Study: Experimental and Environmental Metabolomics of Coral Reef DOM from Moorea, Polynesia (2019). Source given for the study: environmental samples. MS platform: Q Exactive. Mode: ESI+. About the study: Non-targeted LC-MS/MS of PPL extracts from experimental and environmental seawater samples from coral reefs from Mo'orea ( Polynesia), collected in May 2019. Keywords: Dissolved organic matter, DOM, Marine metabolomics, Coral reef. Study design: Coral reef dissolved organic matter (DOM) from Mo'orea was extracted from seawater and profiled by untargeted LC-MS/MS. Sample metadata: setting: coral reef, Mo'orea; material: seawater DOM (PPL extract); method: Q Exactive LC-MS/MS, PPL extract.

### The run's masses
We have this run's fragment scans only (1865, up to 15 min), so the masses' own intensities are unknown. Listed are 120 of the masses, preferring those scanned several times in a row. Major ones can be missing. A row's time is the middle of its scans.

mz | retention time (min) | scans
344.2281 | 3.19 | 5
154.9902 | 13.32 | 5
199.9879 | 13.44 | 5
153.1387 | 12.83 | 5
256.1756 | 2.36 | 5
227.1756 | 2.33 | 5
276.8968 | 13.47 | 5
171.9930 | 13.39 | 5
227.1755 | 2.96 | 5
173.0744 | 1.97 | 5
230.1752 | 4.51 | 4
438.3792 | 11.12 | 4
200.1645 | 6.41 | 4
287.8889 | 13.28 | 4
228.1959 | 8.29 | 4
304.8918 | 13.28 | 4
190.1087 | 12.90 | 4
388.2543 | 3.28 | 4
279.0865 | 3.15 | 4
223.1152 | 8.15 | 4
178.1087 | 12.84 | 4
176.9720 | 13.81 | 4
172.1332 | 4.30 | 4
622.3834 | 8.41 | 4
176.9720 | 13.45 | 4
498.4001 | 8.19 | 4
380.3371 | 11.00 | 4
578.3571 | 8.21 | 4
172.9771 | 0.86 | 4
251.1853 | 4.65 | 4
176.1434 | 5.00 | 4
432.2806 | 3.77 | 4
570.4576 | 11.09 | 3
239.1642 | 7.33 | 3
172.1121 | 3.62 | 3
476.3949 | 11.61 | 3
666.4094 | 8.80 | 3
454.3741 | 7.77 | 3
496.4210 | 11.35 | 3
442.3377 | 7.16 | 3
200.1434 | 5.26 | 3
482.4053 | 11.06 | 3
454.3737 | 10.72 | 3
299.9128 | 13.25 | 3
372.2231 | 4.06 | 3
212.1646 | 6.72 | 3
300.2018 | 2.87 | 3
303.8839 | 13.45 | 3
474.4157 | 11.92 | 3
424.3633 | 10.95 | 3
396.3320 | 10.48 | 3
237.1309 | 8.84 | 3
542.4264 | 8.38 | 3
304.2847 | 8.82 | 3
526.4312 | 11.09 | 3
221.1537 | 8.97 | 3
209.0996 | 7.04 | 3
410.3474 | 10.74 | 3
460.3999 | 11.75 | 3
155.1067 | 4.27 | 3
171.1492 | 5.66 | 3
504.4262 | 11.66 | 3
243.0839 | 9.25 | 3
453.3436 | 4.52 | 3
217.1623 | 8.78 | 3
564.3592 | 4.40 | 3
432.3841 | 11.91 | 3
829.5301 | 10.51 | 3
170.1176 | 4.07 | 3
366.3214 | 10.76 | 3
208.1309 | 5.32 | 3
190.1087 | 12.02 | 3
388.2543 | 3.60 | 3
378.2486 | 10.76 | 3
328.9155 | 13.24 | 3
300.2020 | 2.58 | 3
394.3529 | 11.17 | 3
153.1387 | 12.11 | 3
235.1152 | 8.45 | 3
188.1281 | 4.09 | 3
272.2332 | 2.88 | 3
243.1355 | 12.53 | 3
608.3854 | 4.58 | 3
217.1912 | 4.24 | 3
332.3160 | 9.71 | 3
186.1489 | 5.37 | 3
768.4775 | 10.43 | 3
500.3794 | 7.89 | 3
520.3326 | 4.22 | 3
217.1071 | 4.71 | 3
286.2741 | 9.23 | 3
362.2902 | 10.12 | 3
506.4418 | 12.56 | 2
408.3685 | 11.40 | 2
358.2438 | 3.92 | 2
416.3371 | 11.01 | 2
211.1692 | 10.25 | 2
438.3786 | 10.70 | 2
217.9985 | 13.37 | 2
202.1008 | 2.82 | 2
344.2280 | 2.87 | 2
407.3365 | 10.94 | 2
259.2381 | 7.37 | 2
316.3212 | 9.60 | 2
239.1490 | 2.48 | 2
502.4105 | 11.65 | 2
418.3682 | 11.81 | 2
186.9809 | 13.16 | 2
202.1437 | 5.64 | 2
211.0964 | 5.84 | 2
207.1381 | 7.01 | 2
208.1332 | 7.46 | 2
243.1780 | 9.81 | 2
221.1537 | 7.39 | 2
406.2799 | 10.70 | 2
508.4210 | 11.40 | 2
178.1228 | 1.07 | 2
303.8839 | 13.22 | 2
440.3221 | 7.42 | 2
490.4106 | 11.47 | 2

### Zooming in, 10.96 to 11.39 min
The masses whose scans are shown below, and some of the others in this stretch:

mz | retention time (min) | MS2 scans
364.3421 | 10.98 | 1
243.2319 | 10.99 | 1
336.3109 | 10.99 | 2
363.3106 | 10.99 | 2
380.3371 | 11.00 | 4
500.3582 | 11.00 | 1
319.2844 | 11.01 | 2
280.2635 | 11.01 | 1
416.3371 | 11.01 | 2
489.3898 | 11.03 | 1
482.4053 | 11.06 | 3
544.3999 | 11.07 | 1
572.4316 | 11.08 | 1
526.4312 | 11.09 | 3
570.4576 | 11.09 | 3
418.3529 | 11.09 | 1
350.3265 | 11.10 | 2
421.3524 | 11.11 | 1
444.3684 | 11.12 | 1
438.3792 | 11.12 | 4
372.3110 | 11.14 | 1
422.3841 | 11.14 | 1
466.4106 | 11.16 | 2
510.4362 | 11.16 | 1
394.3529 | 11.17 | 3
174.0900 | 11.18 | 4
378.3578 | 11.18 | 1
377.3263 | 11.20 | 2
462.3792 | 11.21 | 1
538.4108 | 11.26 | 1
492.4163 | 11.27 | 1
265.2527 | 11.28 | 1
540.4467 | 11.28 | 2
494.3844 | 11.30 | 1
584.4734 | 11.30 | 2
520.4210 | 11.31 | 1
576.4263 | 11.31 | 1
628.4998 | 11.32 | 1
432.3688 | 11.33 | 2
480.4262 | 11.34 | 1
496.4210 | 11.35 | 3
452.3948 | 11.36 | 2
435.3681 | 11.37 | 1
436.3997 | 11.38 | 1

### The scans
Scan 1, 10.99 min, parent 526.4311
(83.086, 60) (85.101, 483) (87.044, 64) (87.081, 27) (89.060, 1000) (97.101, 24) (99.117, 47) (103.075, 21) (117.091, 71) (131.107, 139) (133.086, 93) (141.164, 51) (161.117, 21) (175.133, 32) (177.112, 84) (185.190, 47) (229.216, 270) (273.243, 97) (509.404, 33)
[M+NH4]+ of C27H56O8; a weak lead is CCCCCCCCCCOCCOCCOCCOCCOCCOCCOCCOC(C)C or something close to it. Confidence 0.50. Class: Organooxygen compounds.
Ranked candidates for C27H56O8 [M+NH4]+: CCCCCCCCCCOCCOCCOCCOCCOCCOCCOCCOC(C)C: 13%; other: 87%
Peaks: m/z 273.243 C16H33O3+; m/z 229.216 C14H29O2+; m/z 185.190 C12H25O+; m/z 141.164 C10H21+; m/z 131.107 C7H15O2+; m/z 117.091 C6H13O2+; m/z 99.117 C7H15+; m/z 87.044 C4H7O2+; m/z 85.101 C6H13+; m/z 83.086 C6H11+

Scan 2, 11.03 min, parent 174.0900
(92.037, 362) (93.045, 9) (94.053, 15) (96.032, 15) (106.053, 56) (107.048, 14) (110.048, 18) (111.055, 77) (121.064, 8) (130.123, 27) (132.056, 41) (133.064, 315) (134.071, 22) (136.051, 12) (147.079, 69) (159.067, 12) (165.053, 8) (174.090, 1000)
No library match. Formula: undetermined. Mass differences fit HCN to 147.079. By mass alone: 134.071 C7H8N3+, 132.056 C7H6N3+.

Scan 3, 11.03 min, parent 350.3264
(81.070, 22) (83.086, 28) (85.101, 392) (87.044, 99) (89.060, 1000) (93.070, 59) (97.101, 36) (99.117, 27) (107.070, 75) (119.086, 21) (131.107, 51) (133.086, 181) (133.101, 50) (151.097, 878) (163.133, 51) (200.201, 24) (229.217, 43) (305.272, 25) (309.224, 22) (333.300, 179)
[M+NH4]+ of C19H40O4; a weak lead is 2-[2-(2-tridecoxyethoxy)ethoxy]ethanol, CCCCCCCCCCCCCOCCOCCOCCO or something close to it. Confidence 0.55. Class: Organooxygen compounds.
Peaks: m/z 333.300 C19H41O4+ loss of NH3; m/z 163.133 C8H19O3+ loss of C11H25NO; m/z 151.097 C6H15O4+ loss of C13H29N; m/z 133.101 C10H13+; m/z 131.107 C7H15O2+; m/z 107.070 C4H11O3+; m/z 93.070 C7H9+; m/z 87.044 C4H7O2+; m/z 85.101 C6H13+

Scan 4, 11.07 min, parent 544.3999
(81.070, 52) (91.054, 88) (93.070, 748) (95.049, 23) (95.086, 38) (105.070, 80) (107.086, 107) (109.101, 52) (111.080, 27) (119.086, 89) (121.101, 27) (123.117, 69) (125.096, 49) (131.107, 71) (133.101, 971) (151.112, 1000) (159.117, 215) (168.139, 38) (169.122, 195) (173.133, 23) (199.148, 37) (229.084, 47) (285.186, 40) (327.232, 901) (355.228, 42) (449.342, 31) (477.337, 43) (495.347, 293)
Ion formula C33H54NO5+; adduct and structure open. Confidence 0.98.
Peaks: m/z 495.347 C32H47O4+; m/z 477.337 C32H45O3+; m/z 355.228 C23H31O3+ loss of C10H23NO2; m/z 327.232 C22H31O2+; m/z 169.122 C10H17O2+; m/z 159.117 C12H15+; m/z 151.112 C10H15O+; m/z 133.101 C10H13+; m/z 131.107 C7H15O2+; m/z 125.096 C8H13O+; m/z 123.117 C9H15+; m/z 119.086 C9H11+; m/z 109.101 C8H13+; m/z 107.086 C8H11+; m/z 105.070 C8H9+; m/z 93.070 C7H9+; m/z 91.054 C7H7+; m/z 81.070 C6H9+

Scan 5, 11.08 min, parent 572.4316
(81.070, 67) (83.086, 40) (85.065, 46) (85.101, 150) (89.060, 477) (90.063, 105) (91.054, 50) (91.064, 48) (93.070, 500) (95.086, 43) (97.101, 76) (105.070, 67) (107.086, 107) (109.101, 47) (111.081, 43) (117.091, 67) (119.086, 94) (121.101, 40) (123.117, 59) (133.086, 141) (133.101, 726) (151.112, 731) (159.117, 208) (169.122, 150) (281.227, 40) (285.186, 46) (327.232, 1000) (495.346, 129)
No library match. Formula: undetermined. By mass alone: 169.122 C10H17O2+, 159.117 C12H15+, 151.112 C10H15O+, 133.101 C10H13+, 133.086 C6H13O3+, 123.117 C9H15+, 119.086 C9H11+, 117.091 C6H13O2+, 107.086 C8H11+, 105.070 C8H9+, 97.101 C7H13+, 93.070 C7H9+, 89.060 C4H9O2+, 85.101 C6H13+, 81.070 C6H9+. Commonly read as 89.060 (polyethylene glycol unit), though other structures fit.

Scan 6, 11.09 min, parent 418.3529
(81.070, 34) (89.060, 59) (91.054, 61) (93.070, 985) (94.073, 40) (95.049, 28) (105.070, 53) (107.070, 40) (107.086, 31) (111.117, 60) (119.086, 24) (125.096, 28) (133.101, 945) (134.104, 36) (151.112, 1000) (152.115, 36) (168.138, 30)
Ion formula C23H48NO5+; adduct and structure open. This ion alone may not settle the call. Confidence 0.94.
Peaks: m/z 151.112 C10H15O+; m/z 133.101 C10H13+; m/z 111.117 C8H15+; m/z 105.070 C8H9+; m/z 93.070 C7H9+; m/z 91.054 C7H7+

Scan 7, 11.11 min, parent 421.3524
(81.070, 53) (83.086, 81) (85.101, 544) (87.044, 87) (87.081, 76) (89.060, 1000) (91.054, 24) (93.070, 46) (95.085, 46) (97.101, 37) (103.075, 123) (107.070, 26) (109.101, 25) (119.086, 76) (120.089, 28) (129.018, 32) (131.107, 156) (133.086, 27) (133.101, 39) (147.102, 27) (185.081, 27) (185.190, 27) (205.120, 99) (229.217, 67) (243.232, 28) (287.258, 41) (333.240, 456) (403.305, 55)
C23H49O6+; most likely C23H48O6 as [M+H]+. No structure assigned. Confidence 0.84. Class: Organooxygen compounds.
Peaks: m/z 287.258 C17H35O3+ loss of C6H14O3; m/z 229.217 C14H29O2+ loss of C9H20O4; m/z 131.107 C7H15O2+; m/z 119.086 C9H11+; m/z 103.075 C5H11O2+; m/z 95.085 C7H11+; m/z 93.070 C7H9+; m/z 87.081 C5H11O+; m/z 87.044 C4H7O2+; m/z 85.101 C6H13+; m/z 83.086 C6H11+; m/z 81.070 C6H9+

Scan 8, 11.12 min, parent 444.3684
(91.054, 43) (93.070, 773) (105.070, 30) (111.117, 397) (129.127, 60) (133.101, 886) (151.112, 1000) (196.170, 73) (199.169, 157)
Ion formula C25H50NO5+; adduct and structure open. This scan alone may not settle the call. Confidence 0.98.
Peaks: m/z 199.169 C12H23O2+; m/z 196.170 C12H22NO+; m/z 151.112 C10H15O+; m/z 133.101 C10H13+; m/z 129.127 C8H17O+; m/z 111.117 C8H15+; m/z 93.070 C7H9+; m/z 91.054 C7H7+

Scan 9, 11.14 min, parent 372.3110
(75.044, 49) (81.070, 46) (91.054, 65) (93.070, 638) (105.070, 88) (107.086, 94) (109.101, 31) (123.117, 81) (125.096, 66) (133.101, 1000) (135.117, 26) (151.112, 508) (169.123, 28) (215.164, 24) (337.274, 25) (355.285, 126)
C21H42NO4+; most likely C21H38O4 as [M+NH4]+. No structure assigned. Confidence 0.77.
Peaks: m/z 355.285 C21H39O4+ loss of NH3; m/z 151.112 C10H15O+; m/z 133.101 C10H13+; m/z 125.096 C8H13O+; m/z 123.117 C9H15+; m/z 107.086 C8H11+; m/z 105.070 C8H9+; m/z 93.070 C7H9+; m/z 91.054 C7H7+; m/z 81.070 C6H9+; m/z 75.044 C3H7O2+

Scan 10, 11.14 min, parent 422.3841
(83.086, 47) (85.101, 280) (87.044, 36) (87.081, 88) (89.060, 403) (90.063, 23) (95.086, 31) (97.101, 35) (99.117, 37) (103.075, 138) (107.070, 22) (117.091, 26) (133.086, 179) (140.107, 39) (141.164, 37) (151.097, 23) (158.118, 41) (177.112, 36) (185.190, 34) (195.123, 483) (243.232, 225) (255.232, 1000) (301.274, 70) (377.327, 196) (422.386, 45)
C23H52NO5+; most likely C23H48O5 as [M+NH4]+. No structure assigned. Confidence 0.76.
Ranked candidates for C23H48O5 [M+NH4]+: 2-[2-[2-(2-pentadecoxyethoxy)ethoxy]ethoxy]ethanol, CCCCCCCCCCCCCCCOCCOCCOCCOCCO: 18%; other: 82%
Peaks: m/z 422.386 C23H52NO5+ precursor; m/z 377.327 C21H45O5+ loss of C2H7N; m/z 195.123 C8H19O5+; m/z 158.118 C8H16NO2+; m/z 103.075 C5H11O2+; m/z 87.081 C5H11O+; m/z 85.101 C6H13+; m/z 83.086 C6H11+

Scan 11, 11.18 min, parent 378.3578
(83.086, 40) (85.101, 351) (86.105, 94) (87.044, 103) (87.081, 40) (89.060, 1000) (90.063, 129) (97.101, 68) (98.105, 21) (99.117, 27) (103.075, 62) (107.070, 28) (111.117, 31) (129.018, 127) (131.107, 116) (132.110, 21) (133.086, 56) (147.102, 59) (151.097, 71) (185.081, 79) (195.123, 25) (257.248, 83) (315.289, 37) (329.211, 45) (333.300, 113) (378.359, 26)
[M+NH4]+ of C21H44O4; a weak lead is 2-[2-(2-pentadecoxyethoxy)ethoxy]ethanol, CCCCCCCCCCCCCCCOCCOCCOCCO or something close to it. Confidence 0.51. Class: Organooxygen compounds.
Ranked candidates for C21H44O4 [M+NH4]+: 2-[2-(2-pentadecoxyethoxy)ethoxy]ethanol, CCCCCCCCCCCCCCCOCCOCCOCCO: 28%; other: 72%
Peaks: m/z 378.359 C21H48NO4+ precursor; m/z 333.300 C19H41O4+ loss of C2H7N; m/z 151.097 C6H15O4+; m/z 147.102 C7H15O3+; m/z 131.107 C7H15O2+; m/z 103.075 C5H11O2+; m/z 97.101 C7H13+; m/z 87.044 C4H7O2+; m/z 85.101 C6H13+

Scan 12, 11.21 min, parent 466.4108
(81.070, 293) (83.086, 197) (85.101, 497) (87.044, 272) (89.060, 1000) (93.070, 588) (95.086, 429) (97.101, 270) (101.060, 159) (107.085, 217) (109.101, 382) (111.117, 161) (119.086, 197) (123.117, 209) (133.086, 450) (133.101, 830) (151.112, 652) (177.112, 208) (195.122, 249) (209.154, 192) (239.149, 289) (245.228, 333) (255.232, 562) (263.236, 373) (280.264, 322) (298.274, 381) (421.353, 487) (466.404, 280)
[M+NH4]+ of C25H52O6; a weak lead is CCCCCCCCCCCCCCCOCCOCCOCCOCCOCCO or something close to it. This scan alone may not settle the call. Confidence 0.51.
Ranked candidates for C25H52O6 [M+NH4]+: CCCCCCCCCCCCCCCOCCOCCOCCOCCOCCO: 24%; other: 76%
Peaks: m/z 421.353 C23H49O6+ loss of C2H7N; m/z 255.232 C16H31O2+; m/z 239.149 C10H23O6+; m/z 209.154 C13H21O2+; m/z 195.122 C8H19O5+; m/z 151.112 C10H15O+; m/z 133.101 C10H13+; m/z 123.117 C9H15+; m/z 119.086 C9H11+; m/z 111.117 C8H15+; m/z 109.101 C8H13+; m/z 107.085 C8H11+; m/z 101.060 C5H9O2+; m/z 97.101 C7H13+; m/z 95.086 C7H11+; m/z 93.070 C7H9+; m/z 87.044 C4H7O2+; m/z 85.101 C6H13+; m/z 83.086 C6H11+; m/z 81.070 C6H9+

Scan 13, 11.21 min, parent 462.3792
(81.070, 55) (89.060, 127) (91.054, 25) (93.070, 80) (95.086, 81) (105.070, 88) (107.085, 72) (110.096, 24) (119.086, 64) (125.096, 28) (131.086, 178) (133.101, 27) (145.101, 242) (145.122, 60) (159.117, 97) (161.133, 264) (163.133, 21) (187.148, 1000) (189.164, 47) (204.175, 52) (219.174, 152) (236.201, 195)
Best ion formula, uncertain: C25H52NO6+. This scan alone may not settle the call. Confidence 0.71.
Peaks: m/z 236.201 C15H26NO+; m/z 219.174 C15H23O+; m/z 204.175 C14H22N+; m/z 189.164 C14H21+; m/z 187.148 C14H19+; m/z 161.133 C12H17+; m/z 159.117 C12H15+; m/z 145.122 C8H17O2+; m/z 145.101 C11H13+; m/z 131.086 C10H11+; m/z 119.086 C9H11+; m/z 107.085 C8H11+; m/z 105.070 C8H9+; m/z 95.086 C7H11+; m/z 93.070 C7H9+; m/z 81.070 C6H9+

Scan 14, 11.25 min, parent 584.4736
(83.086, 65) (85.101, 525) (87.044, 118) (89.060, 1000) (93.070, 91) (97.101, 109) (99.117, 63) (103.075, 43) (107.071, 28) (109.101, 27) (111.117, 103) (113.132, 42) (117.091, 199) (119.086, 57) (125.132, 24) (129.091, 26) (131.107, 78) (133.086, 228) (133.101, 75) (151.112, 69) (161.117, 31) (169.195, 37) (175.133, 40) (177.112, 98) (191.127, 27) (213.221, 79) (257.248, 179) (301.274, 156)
[M+NH4]+ of C30H62O9; a weak lead is CCCCCCCCOCCOCCOCCOCCOCCOCCOCCOCCOCCCCCC or something close to it. Confidence 0.52. Class: Organooxygen compounds.
Peaks: m/z 301.274 C18H37O3+; m/z 257.248 C16H33O2+; m/z 213.221 C14H29O+; m/z 177.112 C8H17O4+; m/z 175.133 C9H19O3+; m/z 151.112 C10H15O+; m/z 133.101 C10H13+; m/z 133.086 C6H13O3+; m/z 131.107 C7H15O2+; m/z 119.086 C9H11+; m/z 117.091 C6H13O2+; m/z 113.132 C8H17+; m/z 111.117 C8H15+; m/z 103.075 C5H11O2+; m/z 99.117 C7H15+; m/z 97.101 C7H13+; m/z 93.070 C7H9+; m/z 89.060 C4H9O2+; m/z 87.044 C4H7O2+; m/z 85.101 C6H13+; m/z 83.086 C6H11+

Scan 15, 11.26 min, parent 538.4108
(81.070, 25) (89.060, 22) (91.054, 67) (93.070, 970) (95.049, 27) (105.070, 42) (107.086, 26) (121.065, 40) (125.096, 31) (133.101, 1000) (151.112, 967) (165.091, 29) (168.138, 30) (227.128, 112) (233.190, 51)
Best ion formula, uncertain: C31H56NO6+. Confidence 0.67.
Peaks: m/z 233.190 C16H25O+; m/z 227.128 C12H19O4+; m/z 151.112 C10H15O+; m/z 133.101 C10H13+; m/z 121.065 C8H9O+; m/z 105.070 C8H9+; m/z 93.070 C7H9+; m/z 91.054 C7H7+

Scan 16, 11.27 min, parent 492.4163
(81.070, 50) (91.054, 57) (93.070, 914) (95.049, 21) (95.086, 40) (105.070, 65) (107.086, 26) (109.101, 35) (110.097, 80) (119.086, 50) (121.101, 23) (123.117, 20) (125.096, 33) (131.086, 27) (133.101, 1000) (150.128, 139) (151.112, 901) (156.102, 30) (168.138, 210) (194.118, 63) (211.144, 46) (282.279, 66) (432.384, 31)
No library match. Ranked ion formulas (unconfirmed): C29H54N3O3+ 0.40. By mass alone: 168.138 C10H18NO+, 151.112 C10H15O+, 150.128 C10H16N+, 133.101 C10H13+, 119.086 C9H11+, 110.097 C7H12N+, 105.070 C8H9+, 93.070 C7H9+, 91.054 C7H7+, 81.070 C6H9+.

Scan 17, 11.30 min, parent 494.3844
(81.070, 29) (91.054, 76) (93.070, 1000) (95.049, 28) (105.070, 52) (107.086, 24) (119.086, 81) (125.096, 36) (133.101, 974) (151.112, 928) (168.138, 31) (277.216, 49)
Best ion formula, uncertain: C29H52NO5+. Confidence 0.73.
Peaks: m/z 277.216 C18H29O2+; m/z 151.112 C10H15O+; m/z 133.101 C10H13+; m/z 119.086 C9H11+; m/z 105.070 C8H9+; m/z 93.070 C7H9+; m/z 91.054 C7H7+

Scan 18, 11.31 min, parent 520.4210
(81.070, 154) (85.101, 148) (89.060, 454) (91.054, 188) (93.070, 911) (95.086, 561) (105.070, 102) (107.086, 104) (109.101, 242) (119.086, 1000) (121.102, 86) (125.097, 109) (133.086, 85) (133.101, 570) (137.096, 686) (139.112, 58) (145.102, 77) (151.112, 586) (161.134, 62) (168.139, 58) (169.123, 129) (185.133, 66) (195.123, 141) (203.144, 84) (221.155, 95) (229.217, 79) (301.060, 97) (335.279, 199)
Best ion formula, uncertain: C28H58NO7+. This ion alone may not settle the call. Confidence 0.60.
Peaks: m/z 335.279 C18H39O5+ loss of C10H19NO2; m/z 221.155 C14H21O2+; m/z 203.144 C14H19O+; m/z 195.123 C8H19O5+; m/z 185.133 C14H17+; m/z 169.123 C10H17O2+; m/z 168.139 C10H18NO+; m/z 151.112 C10H15O+; m/z 145.102 C11H13+; m/z 139.112 C9H15O+; m/z 137.096 C9H13O+; m/z 133.101 C10H13+; m/z 125.097 C8H13O+; m/z 121.102 C9H13+; m/z 119.086 C9H11+; m/z 109.101 C8H13+; m/z 107.086 C8H11+; m/z 105.070 C8H9+; m/z 95.086 C7H11+; m/z 93.070 C7H9+; m/z 91.054 C7H7+; m/z 85.101 C6H13+; m/z 81.070 C6H9+

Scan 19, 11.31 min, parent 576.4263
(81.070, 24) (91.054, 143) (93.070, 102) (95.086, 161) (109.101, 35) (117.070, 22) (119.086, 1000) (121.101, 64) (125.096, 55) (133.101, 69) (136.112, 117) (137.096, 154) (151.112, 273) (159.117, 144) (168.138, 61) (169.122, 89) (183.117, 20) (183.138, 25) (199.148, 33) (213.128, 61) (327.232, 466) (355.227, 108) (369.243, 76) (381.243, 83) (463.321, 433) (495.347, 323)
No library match. Ranked ion formulas (unconfirmed): C34H58NO6+ 0.80. If C34H58NO6+: fragments: 495.347 C32H47O4+, 463.321 C31H43O3+, 327.232 C22H31O2+, 213.128 C15H17O+, 169.122 C10H17O2+, 168.138 C10H18NO+, 159.117 C12H15+, 151.112 C10H15O+, 137.096 C9H13O+, 133.101 C10H13+, 125.096 C8H13O+, 121.101 C9H13+, 119.086 C9H11+, 95.086 C7H11+, 93.070 C7H9+, 91.054 C7H7+.

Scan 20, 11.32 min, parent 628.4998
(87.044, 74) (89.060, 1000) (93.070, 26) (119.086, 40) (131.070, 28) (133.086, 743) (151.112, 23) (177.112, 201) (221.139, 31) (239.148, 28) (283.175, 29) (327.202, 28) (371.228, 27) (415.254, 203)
[M+NH4]+ of C32H66O10; a weak lead is CCCCCCCCCCCCCCOCCOCCOCCOCCOCCOCCOCCOCCOCCO or something close to it. Confidence 0.65. Class: Organooxygen compounds.
Peaks: m/z 415.254 C18H39O10+; m/z 177.112 C8H17O4+; m/z 133.086 C6H13O3+; m/z 89.060 C4H9O2+; m/z 87.044 C4H7O2+

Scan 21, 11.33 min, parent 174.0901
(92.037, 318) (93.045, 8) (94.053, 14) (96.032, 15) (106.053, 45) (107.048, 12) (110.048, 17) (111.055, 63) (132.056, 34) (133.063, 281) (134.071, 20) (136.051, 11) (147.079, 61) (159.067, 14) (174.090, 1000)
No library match. Formula: undetermined. Mass differences fit HCN to 147.079. By mass alone: 134.071 C7H8N3+, 132.056 C7H6N3+.

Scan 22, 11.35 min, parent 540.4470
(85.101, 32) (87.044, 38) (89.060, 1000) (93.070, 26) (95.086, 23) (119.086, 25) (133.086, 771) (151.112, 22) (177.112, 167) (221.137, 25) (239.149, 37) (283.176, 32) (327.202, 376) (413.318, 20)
[M+NH4]+ of C28H58O8; a weak lead is CCCCCCCCCCCCCCOCCOCCOCCOCCOCCOCCOCCO or something close to it. Confidence 0.60. Class: Organooxygen compounds.
Peaks: m/z 327.202 C14H31O8+

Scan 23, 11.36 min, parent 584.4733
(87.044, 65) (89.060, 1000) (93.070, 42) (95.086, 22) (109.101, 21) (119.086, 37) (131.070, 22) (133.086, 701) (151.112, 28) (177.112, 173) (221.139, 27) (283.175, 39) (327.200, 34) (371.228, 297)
[M+NH4]+ of C30H62O9; a weak lead is CCCCCCCCCCCCCCOCCOCCOCCOCCOCCOCCOCCOCCO or something close to it. Confidence 0.59.
Peaks: m/z 371.228 C16H35O9+; m/z 177.112 C8H17O4+; m/z 133.086 C6H13O3+; m/z 93.070 C7H9+; m/z 89.060 C4H9O2+; m/z 87.044 C4H7O2+

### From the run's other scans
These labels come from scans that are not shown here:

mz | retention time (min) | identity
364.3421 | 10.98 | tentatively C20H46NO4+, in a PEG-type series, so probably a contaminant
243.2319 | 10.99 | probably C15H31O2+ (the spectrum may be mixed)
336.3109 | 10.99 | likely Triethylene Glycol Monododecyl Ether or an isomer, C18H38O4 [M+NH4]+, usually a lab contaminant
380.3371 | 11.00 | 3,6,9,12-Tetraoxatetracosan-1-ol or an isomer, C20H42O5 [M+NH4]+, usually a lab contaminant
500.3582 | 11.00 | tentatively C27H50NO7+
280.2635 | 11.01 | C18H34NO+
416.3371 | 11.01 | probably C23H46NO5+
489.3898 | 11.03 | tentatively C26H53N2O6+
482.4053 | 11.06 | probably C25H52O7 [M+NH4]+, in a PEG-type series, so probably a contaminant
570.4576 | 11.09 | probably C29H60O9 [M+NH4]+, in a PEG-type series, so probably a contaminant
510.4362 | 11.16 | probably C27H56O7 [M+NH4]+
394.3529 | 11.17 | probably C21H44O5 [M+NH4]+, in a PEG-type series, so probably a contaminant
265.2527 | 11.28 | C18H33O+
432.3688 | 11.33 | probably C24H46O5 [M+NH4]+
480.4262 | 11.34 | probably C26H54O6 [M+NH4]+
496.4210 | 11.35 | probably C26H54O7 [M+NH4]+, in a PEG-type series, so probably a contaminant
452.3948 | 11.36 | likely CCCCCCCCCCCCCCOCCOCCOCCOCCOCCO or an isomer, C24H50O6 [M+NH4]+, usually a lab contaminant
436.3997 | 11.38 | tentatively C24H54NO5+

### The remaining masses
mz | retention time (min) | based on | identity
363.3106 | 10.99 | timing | probably [M+H]+ of the molecule that gives 380.3371 (3,6,9,12-Tetraoxatetracosan-1-ol or an isomer), usually a lab contaminant
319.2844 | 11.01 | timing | probably [M+H]+ of the molecule that gives 336.3109 (likely Triethylene Glycol Monododecyl Ether or an isomer), usually a lab contaminant
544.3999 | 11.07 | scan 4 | C33H54NO5+
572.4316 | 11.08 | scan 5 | unlabelled
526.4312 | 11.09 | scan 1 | tentatively CCCCCCCCCCOCCOCCOCCOCCOCCOCCOCCOC(C)C or an isomer, C27H56O8 [M+NH4]+, usually a lab contaminant
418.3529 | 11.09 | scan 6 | probably C23H48NO5+
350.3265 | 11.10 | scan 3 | tentatively 2-[2-(2-tridecoxyethoxy)ethoxy]ethanol or an isomer, C19H40O4 [M+NH4]+, usually a lab contaminant
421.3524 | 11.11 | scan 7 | probably C23H48O6 [M+H]+
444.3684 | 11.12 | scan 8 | probably C25H50NO5+
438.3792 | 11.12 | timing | probably [M+NH4]+ of the molecule that gives 421.3524 (C23H48O6)
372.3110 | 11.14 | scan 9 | probably C21H38O4 [M+NH4]+
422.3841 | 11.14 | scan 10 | probably C23H48O5 [M+NH4]+
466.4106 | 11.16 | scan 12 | tentatively CCCCCCCCCCCCCCCOCCOCCOCCOCCOCCO or an isomer, C25H52O6 [M+NH4]+, usually a lab contaminant
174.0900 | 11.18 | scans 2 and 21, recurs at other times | unlabelled (perhaps background, or a peak's tail)
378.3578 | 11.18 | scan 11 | tentatively 2-[2-(2-pentadecoxyethoxy)ethoxy]ethanol or an isomer, C21H44O4 [M+NH4]+, usually a lab contaminant
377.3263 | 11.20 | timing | probably [M+H]+ of the molecule that gives 394.3529 (C21H44O5), in a PEG-type series, so probably a contaminant
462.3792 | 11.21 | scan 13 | tentatively C25H52NO6+
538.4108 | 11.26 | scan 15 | tentatively C31H56NO6+
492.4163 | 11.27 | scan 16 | unlabelled
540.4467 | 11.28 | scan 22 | tentatively CCCCCCCCCCCCCCOCCOCCOCCOCCOCCOCCOCCO or an isomer, C28H58O8 [M+NH4]+, usually a lab contaminant
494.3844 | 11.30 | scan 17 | tentatively C29H52NO5+
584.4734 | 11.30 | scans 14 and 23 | tentatively CCCCCCCCOCCOCCOCCOCCOCCOCCOCCOCCOCCCCCC or an isomer, C30H62O9 [M+NH4]+, usually a lab contaminant
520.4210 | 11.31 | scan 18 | tentatively C28H58NO7+
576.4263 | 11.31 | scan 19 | unlabelled
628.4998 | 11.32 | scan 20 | tentatively CCCCCCCCCCCCCCOCCOCCOCCOCCOCCOCCOCCOCCOCCO or an isomer, C32H66O10 [M+NH4]+, usually a lab contaminant
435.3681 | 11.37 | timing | probably [M+H]+ of the molecule that gives 452.3948 (likely CCCCCCCCCCCCCCOCCOCCOCCOCCOCCO or an isomer), usually a lab contaminant

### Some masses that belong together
- At 10.99 min, 2 masses probably come from one molecule, likely Triethylene Glycol Monododecyl Ether or an isomer (C18H38O4), usually a lab contaminant: 336.3109 [M+NH4]+ and 319.2844 [M+H]+.
- At 11.00 min, 2 masses probably come from one molecule, 3,6,9,12-Tetraoxatetracosan-1-ol or an isomer (C20H42O5), usually a lab contaminant: 380.3371 [M+NH4]+ and 363.3106 [M+H]+.
- At 11.11 min, 2 masses probably come from one molecule, C23H48O6: 421.3524 [M+H]+ and 438.3792 [M+NH4]+.
- At 11.17 min, 2 masses probably come from one molecule, C21H44O5, in a PEG-type series, so probably a contaminant: 394.3529 [M+NH4]+ and 377.3263 [M+H]+.
- At 11.36 min, 2 masses probably come from one molecule, likely CCCCCCCCCCCCCCOCCOCCOCCOCCOCCO or an isomer (C24H50O6), usually a lab contaminant: 452.3948 [M+NH4]+ and 435.3681 [M+H]+.